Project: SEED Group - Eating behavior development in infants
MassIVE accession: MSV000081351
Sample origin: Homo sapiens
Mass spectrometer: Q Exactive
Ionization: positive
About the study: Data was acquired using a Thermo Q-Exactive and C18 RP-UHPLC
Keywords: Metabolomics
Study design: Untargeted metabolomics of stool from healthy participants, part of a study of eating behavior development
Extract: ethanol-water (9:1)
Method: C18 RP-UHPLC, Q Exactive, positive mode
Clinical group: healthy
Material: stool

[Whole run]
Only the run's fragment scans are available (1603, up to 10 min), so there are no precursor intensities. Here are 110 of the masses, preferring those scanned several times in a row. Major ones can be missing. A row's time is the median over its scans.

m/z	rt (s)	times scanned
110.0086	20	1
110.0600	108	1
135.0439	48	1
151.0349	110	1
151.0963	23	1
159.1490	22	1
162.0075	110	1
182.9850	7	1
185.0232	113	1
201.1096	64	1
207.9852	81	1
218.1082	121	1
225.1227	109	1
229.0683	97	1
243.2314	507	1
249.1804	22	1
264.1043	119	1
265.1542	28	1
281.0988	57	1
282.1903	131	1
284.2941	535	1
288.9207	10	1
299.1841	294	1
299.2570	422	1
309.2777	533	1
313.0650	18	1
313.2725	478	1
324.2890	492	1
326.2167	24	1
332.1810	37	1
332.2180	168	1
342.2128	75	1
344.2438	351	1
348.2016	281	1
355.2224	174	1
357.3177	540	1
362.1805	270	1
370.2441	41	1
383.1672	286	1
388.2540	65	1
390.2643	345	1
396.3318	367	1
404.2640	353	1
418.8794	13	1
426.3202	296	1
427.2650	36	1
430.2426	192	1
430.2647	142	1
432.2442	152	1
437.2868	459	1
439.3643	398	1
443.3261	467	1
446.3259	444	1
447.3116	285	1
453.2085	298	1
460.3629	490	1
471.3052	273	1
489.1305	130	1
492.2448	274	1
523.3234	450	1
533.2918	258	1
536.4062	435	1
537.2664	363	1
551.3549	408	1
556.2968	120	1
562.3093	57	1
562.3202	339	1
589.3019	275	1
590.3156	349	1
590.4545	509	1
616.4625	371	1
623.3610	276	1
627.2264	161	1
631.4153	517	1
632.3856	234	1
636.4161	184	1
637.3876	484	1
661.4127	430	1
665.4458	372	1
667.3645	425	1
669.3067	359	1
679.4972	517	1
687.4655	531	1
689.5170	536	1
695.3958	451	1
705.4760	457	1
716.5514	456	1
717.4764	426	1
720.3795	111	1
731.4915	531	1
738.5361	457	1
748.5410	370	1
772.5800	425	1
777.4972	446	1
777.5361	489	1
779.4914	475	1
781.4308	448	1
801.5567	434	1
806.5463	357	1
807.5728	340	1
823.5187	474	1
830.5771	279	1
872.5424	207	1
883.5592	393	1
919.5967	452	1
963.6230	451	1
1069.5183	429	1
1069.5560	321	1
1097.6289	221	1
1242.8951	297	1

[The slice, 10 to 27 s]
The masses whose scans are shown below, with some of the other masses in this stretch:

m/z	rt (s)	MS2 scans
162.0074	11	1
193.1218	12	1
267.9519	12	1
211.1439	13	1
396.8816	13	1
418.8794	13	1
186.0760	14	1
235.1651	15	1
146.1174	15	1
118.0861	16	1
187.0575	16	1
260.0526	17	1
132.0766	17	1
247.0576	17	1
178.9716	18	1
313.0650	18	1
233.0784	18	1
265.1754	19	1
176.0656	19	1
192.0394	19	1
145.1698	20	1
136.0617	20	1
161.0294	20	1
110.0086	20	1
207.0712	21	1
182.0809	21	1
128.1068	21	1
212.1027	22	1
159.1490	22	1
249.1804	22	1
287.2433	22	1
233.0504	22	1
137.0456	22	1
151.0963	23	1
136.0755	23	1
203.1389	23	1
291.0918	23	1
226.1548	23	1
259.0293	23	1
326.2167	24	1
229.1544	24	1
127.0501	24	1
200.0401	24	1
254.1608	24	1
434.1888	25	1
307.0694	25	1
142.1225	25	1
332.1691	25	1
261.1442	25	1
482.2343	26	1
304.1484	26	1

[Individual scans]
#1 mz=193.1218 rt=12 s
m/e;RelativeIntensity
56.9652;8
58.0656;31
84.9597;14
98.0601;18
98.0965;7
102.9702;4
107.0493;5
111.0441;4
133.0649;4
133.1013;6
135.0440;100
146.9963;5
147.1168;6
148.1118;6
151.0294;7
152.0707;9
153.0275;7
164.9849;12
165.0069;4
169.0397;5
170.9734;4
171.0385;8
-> C12H17O2+; most likely C12H16O2 as [M+H]+. No structure assigned.
Candidates for C12H16O2 [M+H]+, with the chance of each: Benzyl isovalerate, CC(C)CC(=O)OCc1ccccc1 (0.25) | Dimethylbenzylcarbinyl acetate, CC(=O)OC(C)(C)Cc1ccccc1 (0.11) | none of these (0.64)
Peak assignments: 107.0493 C7H7O+ (loss of C5H10O) | 111.0441 C6H7O2+ (loss of C6H10) | 133.0649 C9H9O+ (loss of C3H8O) | 135.0440 C8H7O2+ (loss of C4H10) | 147.1168 C11H15+ (loss of CH2O2)

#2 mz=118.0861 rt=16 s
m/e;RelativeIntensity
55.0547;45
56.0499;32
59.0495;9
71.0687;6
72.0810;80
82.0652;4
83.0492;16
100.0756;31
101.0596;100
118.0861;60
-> Level 3: C5H11NO2 | [M+H]+ | 5-aminopentanoate or isomer | NCCCCC(=O)O The isomer 3-Amino-2,2-dimethylpropanoic acid (CC(C)(CN)C(=O)O) fits about as well. Class: Carboxylic acids and derivatives.
Peak assignments: 55.0547 C4H7+ (loss of CH5NO2) | 56.0499 C3H6N+ (loss of C2H6O2) | 59.0495 C3H7O+ (loss of C2H5NO) | 72.0810 C4H10N+ (loss of CH2O2) | 82.0652 C5H8N+ (loss of 2 H2O) | 83.0492 C5H7O+ (loss of H2O + NH3) | 100.0756 C5H10NO+ (loss of H2O) | 101.0596 C5H9O2+ (loss of NH3) | 118.0861 C5H12NO2+ (precursor)

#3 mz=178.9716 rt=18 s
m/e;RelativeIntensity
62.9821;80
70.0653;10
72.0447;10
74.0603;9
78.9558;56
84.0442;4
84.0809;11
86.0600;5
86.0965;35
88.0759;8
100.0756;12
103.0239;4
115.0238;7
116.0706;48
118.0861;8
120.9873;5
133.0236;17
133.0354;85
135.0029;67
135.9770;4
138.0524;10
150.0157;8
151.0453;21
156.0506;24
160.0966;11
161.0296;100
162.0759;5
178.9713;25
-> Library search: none. Formula: undetermined.

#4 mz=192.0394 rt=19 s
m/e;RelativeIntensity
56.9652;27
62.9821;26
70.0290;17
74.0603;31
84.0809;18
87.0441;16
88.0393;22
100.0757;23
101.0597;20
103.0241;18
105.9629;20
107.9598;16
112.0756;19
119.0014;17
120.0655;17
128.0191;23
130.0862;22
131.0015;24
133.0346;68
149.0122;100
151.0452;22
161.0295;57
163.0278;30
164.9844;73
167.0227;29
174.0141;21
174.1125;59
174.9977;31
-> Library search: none. Formula: undetermined. Small ions: 88.0393 C3H6NO2+, 87.0441 C4H7O2+, 70.0290 C3H4NO+.

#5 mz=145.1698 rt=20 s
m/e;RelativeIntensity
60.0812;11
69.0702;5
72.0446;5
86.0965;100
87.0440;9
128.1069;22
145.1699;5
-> Composition C8H21N2+; not identified further. Likely class: Organonitrogen compounds.
Candidates for C8H21N2 [M]+, with the chance of each: C[N+](C)(C)CCCCCN (0.45) | none of these (0.55)
Peak assignments: 60.0812 C3H10N+ (loss of C5H11N) | 69.0702 C5H9+ | 86.0965 C5H12N+ (loss of C3H9N) | 145.1699 C8H21N2+ (precursor)

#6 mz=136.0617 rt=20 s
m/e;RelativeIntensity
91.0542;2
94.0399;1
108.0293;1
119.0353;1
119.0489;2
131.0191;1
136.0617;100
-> Composition C5H6N5+; not identified further.

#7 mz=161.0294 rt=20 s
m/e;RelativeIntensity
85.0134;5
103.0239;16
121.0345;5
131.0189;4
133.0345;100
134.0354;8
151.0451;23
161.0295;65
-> Reads as magnesium adduct ion (MgC4H9O5+).

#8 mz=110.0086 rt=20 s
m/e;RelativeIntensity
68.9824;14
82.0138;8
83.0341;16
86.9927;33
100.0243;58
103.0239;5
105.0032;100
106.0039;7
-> Reads as magnesium adduct ion (MgC3H4NO2+).

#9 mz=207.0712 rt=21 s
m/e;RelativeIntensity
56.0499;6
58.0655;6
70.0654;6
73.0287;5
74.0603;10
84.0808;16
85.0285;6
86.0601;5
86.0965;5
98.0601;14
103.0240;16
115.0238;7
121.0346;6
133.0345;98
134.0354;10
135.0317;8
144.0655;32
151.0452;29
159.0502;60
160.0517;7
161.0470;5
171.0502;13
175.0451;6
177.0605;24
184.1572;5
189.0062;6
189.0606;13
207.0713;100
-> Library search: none. Formula: undetermined. Losses from the precursor: H2O to 189.0606, CH2O to 177.0605, 2 H2O to 171.0502.

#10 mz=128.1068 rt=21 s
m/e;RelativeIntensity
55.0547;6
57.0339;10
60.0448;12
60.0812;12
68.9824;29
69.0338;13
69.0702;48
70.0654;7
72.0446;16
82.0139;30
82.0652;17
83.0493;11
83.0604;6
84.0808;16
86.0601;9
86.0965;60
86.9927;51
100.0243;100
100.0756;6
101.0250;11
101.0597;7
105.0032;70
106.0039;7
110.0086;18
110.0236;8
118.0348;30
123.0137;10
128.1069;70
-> Tentative composition C7H14NO+.

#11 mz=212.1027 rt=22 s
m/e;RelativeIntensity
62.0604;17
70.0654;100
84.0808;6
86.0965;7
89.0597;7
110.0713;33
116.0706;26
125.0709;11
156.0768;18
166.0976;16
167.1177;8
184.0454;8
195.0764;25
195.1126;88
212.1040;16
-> C9H14N3O3+; most likely C9H13N3O3 as [M+H]+. No structure assigned. A better scan would help confirm this.
Peak assignments: 62.0604 C2H8NO+ (loss of C7H6N2O2) | 70.0654 C4H8N+ (loss of C5H6N2O3) | 84.0808 C5H10N+ (loss of C4H4N2O3) | 86.0965 C5H12N+ (loss of C4H2N2O3) | 89.0597 C4H9O2+ (loss of C5H5N3O) | 110.0713 C5H8N3+ (loss of C4H6O3) | 116.0706 C5H10NO2+ (loss of C4H4N2O) | 125.0709 C6H9N2O+ (loss of C3H5NO2) | 156.0768 C6H10N3O2+ (loss of C3H4O) | 166.0976 C8H12N3O+ (loss of CH2O2) | 195.0764 C9H11N2O3+ (loss of NH3) | 212.1040 C9H14N3O3+ (precursor)

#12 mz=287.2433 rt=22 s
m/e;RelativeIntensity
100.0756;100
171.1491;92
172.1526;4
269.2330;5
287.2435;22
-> Likely N1,N12-Diacetylspermine, CC(=O)NCCCNCCCCNCCCNC(C)=O (C14H30N4O2, [M+H]+). Likely class: Carboximidic acids and derivatives.
Candidates for C14H30N4O2 [M+H]+, with the chance of each: N1,N12-Diacetylspermine, CC(=O)NCCCNCCCCNCCCNC(C)=O (0.73) | none of these (0.27)
Peak assignments: 100.0756 C5H10NO+ (piece *CCCNC(C)=O) | 171.1491 C9H19N2O+ (piece *CCCCNCCCNC(C)=O) | 269.2330 C14H29N4O+ (loss of H2O) | 287.2435 C14H31N4O2+ (precursor)

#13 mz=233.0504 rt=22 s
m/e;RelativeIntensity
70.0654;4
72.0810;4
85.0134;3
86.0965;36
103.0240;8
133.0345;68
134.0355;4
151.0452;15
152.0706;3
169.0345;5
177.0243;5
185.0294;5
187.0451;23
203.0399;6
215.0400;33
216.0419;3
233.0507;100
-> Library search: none. Formula: undetermined. Losses from the precursor: H2O to 215.0400, CH2O2 to 187.0451.

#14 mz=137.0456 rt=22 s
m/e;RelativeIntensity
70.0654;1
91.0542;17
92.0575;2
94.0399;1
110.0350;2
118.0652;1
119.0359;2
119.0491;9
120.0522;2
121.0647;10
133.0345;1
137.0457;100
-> Composition C5H5N4O+; not identified further.

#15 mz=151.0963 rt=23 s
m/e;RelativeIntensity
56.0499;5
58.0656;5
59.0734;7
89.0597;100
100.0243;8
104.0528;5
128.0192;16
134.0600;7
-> Likely Triethylene glycol, OCCOCCOCCO (C6H14O4, [M+H]+). Likely class: Organooxygen compounds.
Candidates for C6H14O4 [M+H]+, with the chance of each: Triethylene glycol, OCCOCCOCCO (0.77) | none of these (0.23)
Peak assignments: 89.0597 C4H9O2+ (piece *CCOCCO)

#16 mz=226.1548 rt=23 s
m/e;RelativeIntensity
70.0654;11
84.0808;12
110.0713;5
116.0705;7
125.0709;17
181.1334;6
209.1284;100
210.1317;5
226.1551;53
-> Composition C11H20N3O2+; not identified further. Likely class: Carboxylic acids and derivatives.
Peak assignments: 70.0654 C4H8N+ (loss of C7H12N2O2) | 84.0808 C5H10N+ (loss of C6H10N2O2) | 110.0713 C5H8N3+ (loss of C6H12O2) | 116.0705 C5H10NO2+ (loss of C6H10N2) | 125.0709 C6H9N2O+ (loss of C5H11NO) | 181.1334 C10H17N2O+ (loss of CH3NO) | 209.1284 C11H17N2O2+ (loss of NH3) | 226.1551 C11H20N3O2+ (precursor)

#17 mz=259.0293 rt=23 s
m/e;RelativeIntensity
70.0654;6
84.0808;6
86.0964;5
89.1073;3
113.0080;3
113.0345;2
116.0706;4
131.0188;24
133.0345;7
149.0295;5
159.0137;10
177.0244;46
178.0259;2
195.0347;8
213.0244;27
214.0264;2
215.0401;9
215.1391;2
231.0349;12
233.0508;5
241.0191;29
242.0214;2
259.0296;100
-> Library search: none. Candidate ion formulas, none certain: C10H12ClN2O2S+ 0.85; C9H12N2O3PS+ 0.15. Top candidate: [M+H]+ of C10H11ClN2O2S. Under C10H12ClN2O2S+: assigned ions: 241.0191 C10H10ClN2OS+, 231.0349 C9H12ClN2OS+, 215.0401 C9H12ClN2S+, 213.0244 C9H10ClN2S+, 177.0244 C6H10ClN2S+, 116.0706 C5H10NO2+, 113.0345 C4H5N2O2+, 84.0808 C5H10N+, 70.0654 C4H8N+. Losses from the precursor: H2O to 241.0191, CO to 231.0349, CO2 to 215.0401, CH2O2 to 213.0244.

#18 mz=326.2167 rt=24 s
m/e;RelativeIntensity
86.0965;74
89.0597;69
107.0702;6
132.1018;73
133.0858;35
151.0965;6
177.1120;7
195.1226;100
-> Tentative composition C14H32NO7+. This ion alone may not settle the call.
Peak assignments: 86.0965 C5H12N+ | 89.0597 C4H9O2+ | 107.0702 C4H11O3+ | 132.1018 C6H14NO2+ (loss of C8H18O5) | 151.0965 C6H15O4+ (loss of C8H17NO3) | 177.1120 C8H17O4+ (loss of C6H15NO3) | 195.1226 C8H19O5+ (loss of C6H13NO2)

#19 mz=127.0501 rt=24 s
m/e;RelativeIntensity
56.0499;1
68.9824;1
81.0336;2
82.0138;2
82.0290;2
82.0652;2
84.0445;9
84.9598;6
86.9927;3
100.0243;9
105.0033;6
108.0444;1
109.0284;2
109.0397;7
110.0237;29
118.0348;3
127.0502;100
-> Likely Thymine, Cc1cnc(O)nc1O (C5H6N2O2, [M+H]+).
Candidates for C5H6N2O2 [M+H]+, with the chance of each: Thymine, Cc1cnc(O)nc1O (0.86) | none of these (0.14)
Peak assignments: 56.0499 C3H6N+ (loss of C2HNO2) | 82.0290 C4H4NO+ (loss of CH3NO) | 84.0445 C4H6NO+ (loss of HNCO) | 109.0397 C5H5N2O+ (loss of H2O) | 110.0237 C5H4NO2+ (loss of NH3) | 127.0502 C5H7N2O2+ (precursor)

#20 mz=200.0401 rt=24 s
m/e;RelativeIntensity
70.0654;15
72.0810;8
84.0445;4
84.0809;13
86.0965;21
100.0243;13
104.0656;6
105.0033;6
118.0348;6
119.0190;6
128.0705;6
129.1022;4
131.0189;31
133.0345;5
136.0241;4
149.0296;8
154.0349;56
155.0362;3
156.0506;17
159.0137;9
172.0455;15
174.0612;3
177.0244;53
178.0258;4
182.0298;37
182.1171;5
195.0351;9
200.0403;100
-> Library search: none. Formula: undetermined. Losses from the precursor: H2O to 182.0298, CO to 172.0455, CO2 to 156.0506, CH2O2 to 154.0349.

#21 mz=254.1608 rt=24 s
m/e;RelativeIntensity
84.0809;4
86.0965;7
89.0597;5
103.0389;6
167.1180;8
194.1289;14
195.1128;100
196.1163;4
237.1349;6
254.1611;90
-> Composition C11H20N5O2+; not identified further. Likely class: Carboxylic acids and derivatives.
Peak assignments: 84.0809 C5H10N+ (loss of C6H10N4O2) | 86.0965 C5H12N+ (loss of C6H8N4O2) | 167.1180 C9H15N2O+ (loss of C2H5N3O) | 194.1289 C10H16N3O+ (loss of CH4N2O) | 195.1128 C10H15N2O2+ (loss of CH5N3) | 237.1349 C11H17N4O2+ (loss of NH3) | 254.1611 C11H20N5O2+ (precursor)

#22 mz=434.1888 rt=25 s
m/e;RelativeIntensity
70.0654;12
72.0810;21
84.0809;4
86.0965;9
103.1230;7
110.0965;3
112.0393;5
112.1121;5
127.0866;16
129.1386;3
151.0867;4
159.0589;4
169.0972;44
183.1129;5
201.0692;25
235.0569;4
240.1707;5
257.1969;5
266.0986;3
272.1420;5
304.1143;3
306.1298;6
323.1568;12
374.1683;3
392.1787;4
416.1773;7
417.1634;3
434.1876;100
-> C17H32N5O4S2+; most likely C17H31N5O4S2 as [M+H]+. No structure assigned.
Peak assignments: 70.0654 C4H8N+ | 72.0810 C4H10N+ | 84.0809 C5H10N+ | 86.0965 C5H12N+ | 103.1230 C5H15N2+ | 110.0965 C7H12N+ | 112.0393 C5H6NO2+ | 112.1121 C7H14N+ | 127.0866 C6H11N2O+ | 129.1386 C7H17N2+ | 151.0867 C8H11N2O+ | 159.0589 C6H11N2OS+ | 169.0972 C8H13N2O2+ | 183.1129 C9H15N2O2+ | 240.1707 C12H22N3O2+ (loss of C5H10N2O2S2) | 257.1969 C12H25N4O2+ (loss of C5H7NO2S2) | 266.0986 C9H20N3O2S2+ (loss of C8H12N2O2) | 272.1420 C12H22N3O2S+ (loss of C5H10N2O2S) | 304.1143 C12H22N3O2S2+ (loss of C5H10N2O2) | 306.1298 C12H24N3O2S2+ (loss of C5H8N2O2) | 323.1568 C12H27N4O2S2+ (loss of C5H5NO2) | 374.1683 C15H28N5O2S2+ (loss of C2H4O2) | 392.1787 C15H30N5O3S2+ (loss of C2H2O) | 416.1773 C17H30N5O3S2+ (loss of H2O) | 417.1634 C17H29N4O4S2+ (loss of NH3) | 434.1876 C17H32N5O4S2+ (precursor)

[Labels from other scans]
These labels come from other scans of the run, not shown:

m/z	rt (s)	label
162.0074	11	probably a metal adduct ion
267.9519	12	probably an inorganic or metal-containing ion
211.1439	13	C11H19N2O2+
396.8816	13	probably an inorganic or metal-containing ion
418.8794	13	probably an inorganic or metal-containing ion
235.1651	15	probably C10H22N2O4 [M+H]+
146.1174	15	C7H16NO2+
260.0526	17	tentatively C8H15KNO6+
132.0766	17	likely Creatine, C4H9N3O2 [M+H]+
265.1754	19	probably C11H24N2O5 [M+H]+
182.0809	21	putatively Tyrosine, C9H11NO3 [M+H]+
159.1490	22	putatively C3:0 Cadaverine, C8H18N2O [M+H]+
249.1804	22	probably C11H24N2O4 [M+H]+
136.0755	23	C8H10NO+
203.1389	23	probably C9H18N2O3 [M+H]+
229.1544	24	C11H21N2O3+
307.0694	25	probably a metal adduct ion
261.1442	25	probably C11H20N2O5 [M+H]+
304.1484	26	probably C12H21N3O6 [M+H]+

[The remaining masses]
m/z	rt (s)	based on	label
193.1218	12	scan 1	probably C12H16O2 [M+H]+
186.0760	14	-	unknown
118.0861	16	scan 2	tentatively 5-aminopentanoate or an isomer, C5H11NO2 [M+H]+
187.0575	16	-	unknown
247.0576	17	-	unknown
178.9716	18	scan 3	unknown
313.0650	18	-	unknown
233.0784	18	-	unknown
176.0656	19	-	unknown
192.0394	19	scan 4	unknown
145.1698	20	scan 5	C8H21N2+
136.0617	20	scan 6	probably C5H6N5+
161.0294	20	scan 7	probably a magnesium adduct ion
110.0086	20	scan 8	probably a magnesium adduct ion
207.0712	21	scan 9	unknown
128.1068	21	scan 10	tentatively C7H14NO+
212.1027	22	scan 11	probably C9H13N3O3 [M+H]+
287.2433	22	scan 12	likely N1,N12-Diacetylspermine, C14H30N4O2 [M+H]+
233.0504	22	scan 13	unknown
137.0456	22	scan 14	probably C5H5N4O+
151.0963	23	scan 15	likely Triethylene glycol, C6H14O4 [M+H]+, usually a lab contaminant
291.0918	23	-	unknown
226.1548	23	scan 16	C11H20N3O2+
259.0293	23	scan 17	unknown
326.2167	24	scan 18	tentatively C14H32NO7+
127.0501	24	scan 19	likely Thymine, C5H6N2O2 [M+H]+
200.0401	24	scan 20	unknown
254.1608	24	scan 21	C11H20N5O2+
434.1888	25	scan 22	probably C17H31N5O4S2 [M+H]+
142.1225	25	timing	probably [M+H-NH3]+ of the molecule that gives 159.1490 (putatively C3:0 Cadaverine)
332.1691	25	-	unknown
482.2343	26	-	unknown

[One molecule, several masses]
- At 22 s, 2 masses probably come from one molecule, putatively C3:0 Cadaverine (C8H18N2O): 159.1490 [M+H]+ and 142.1225 [M+H-NH3]+.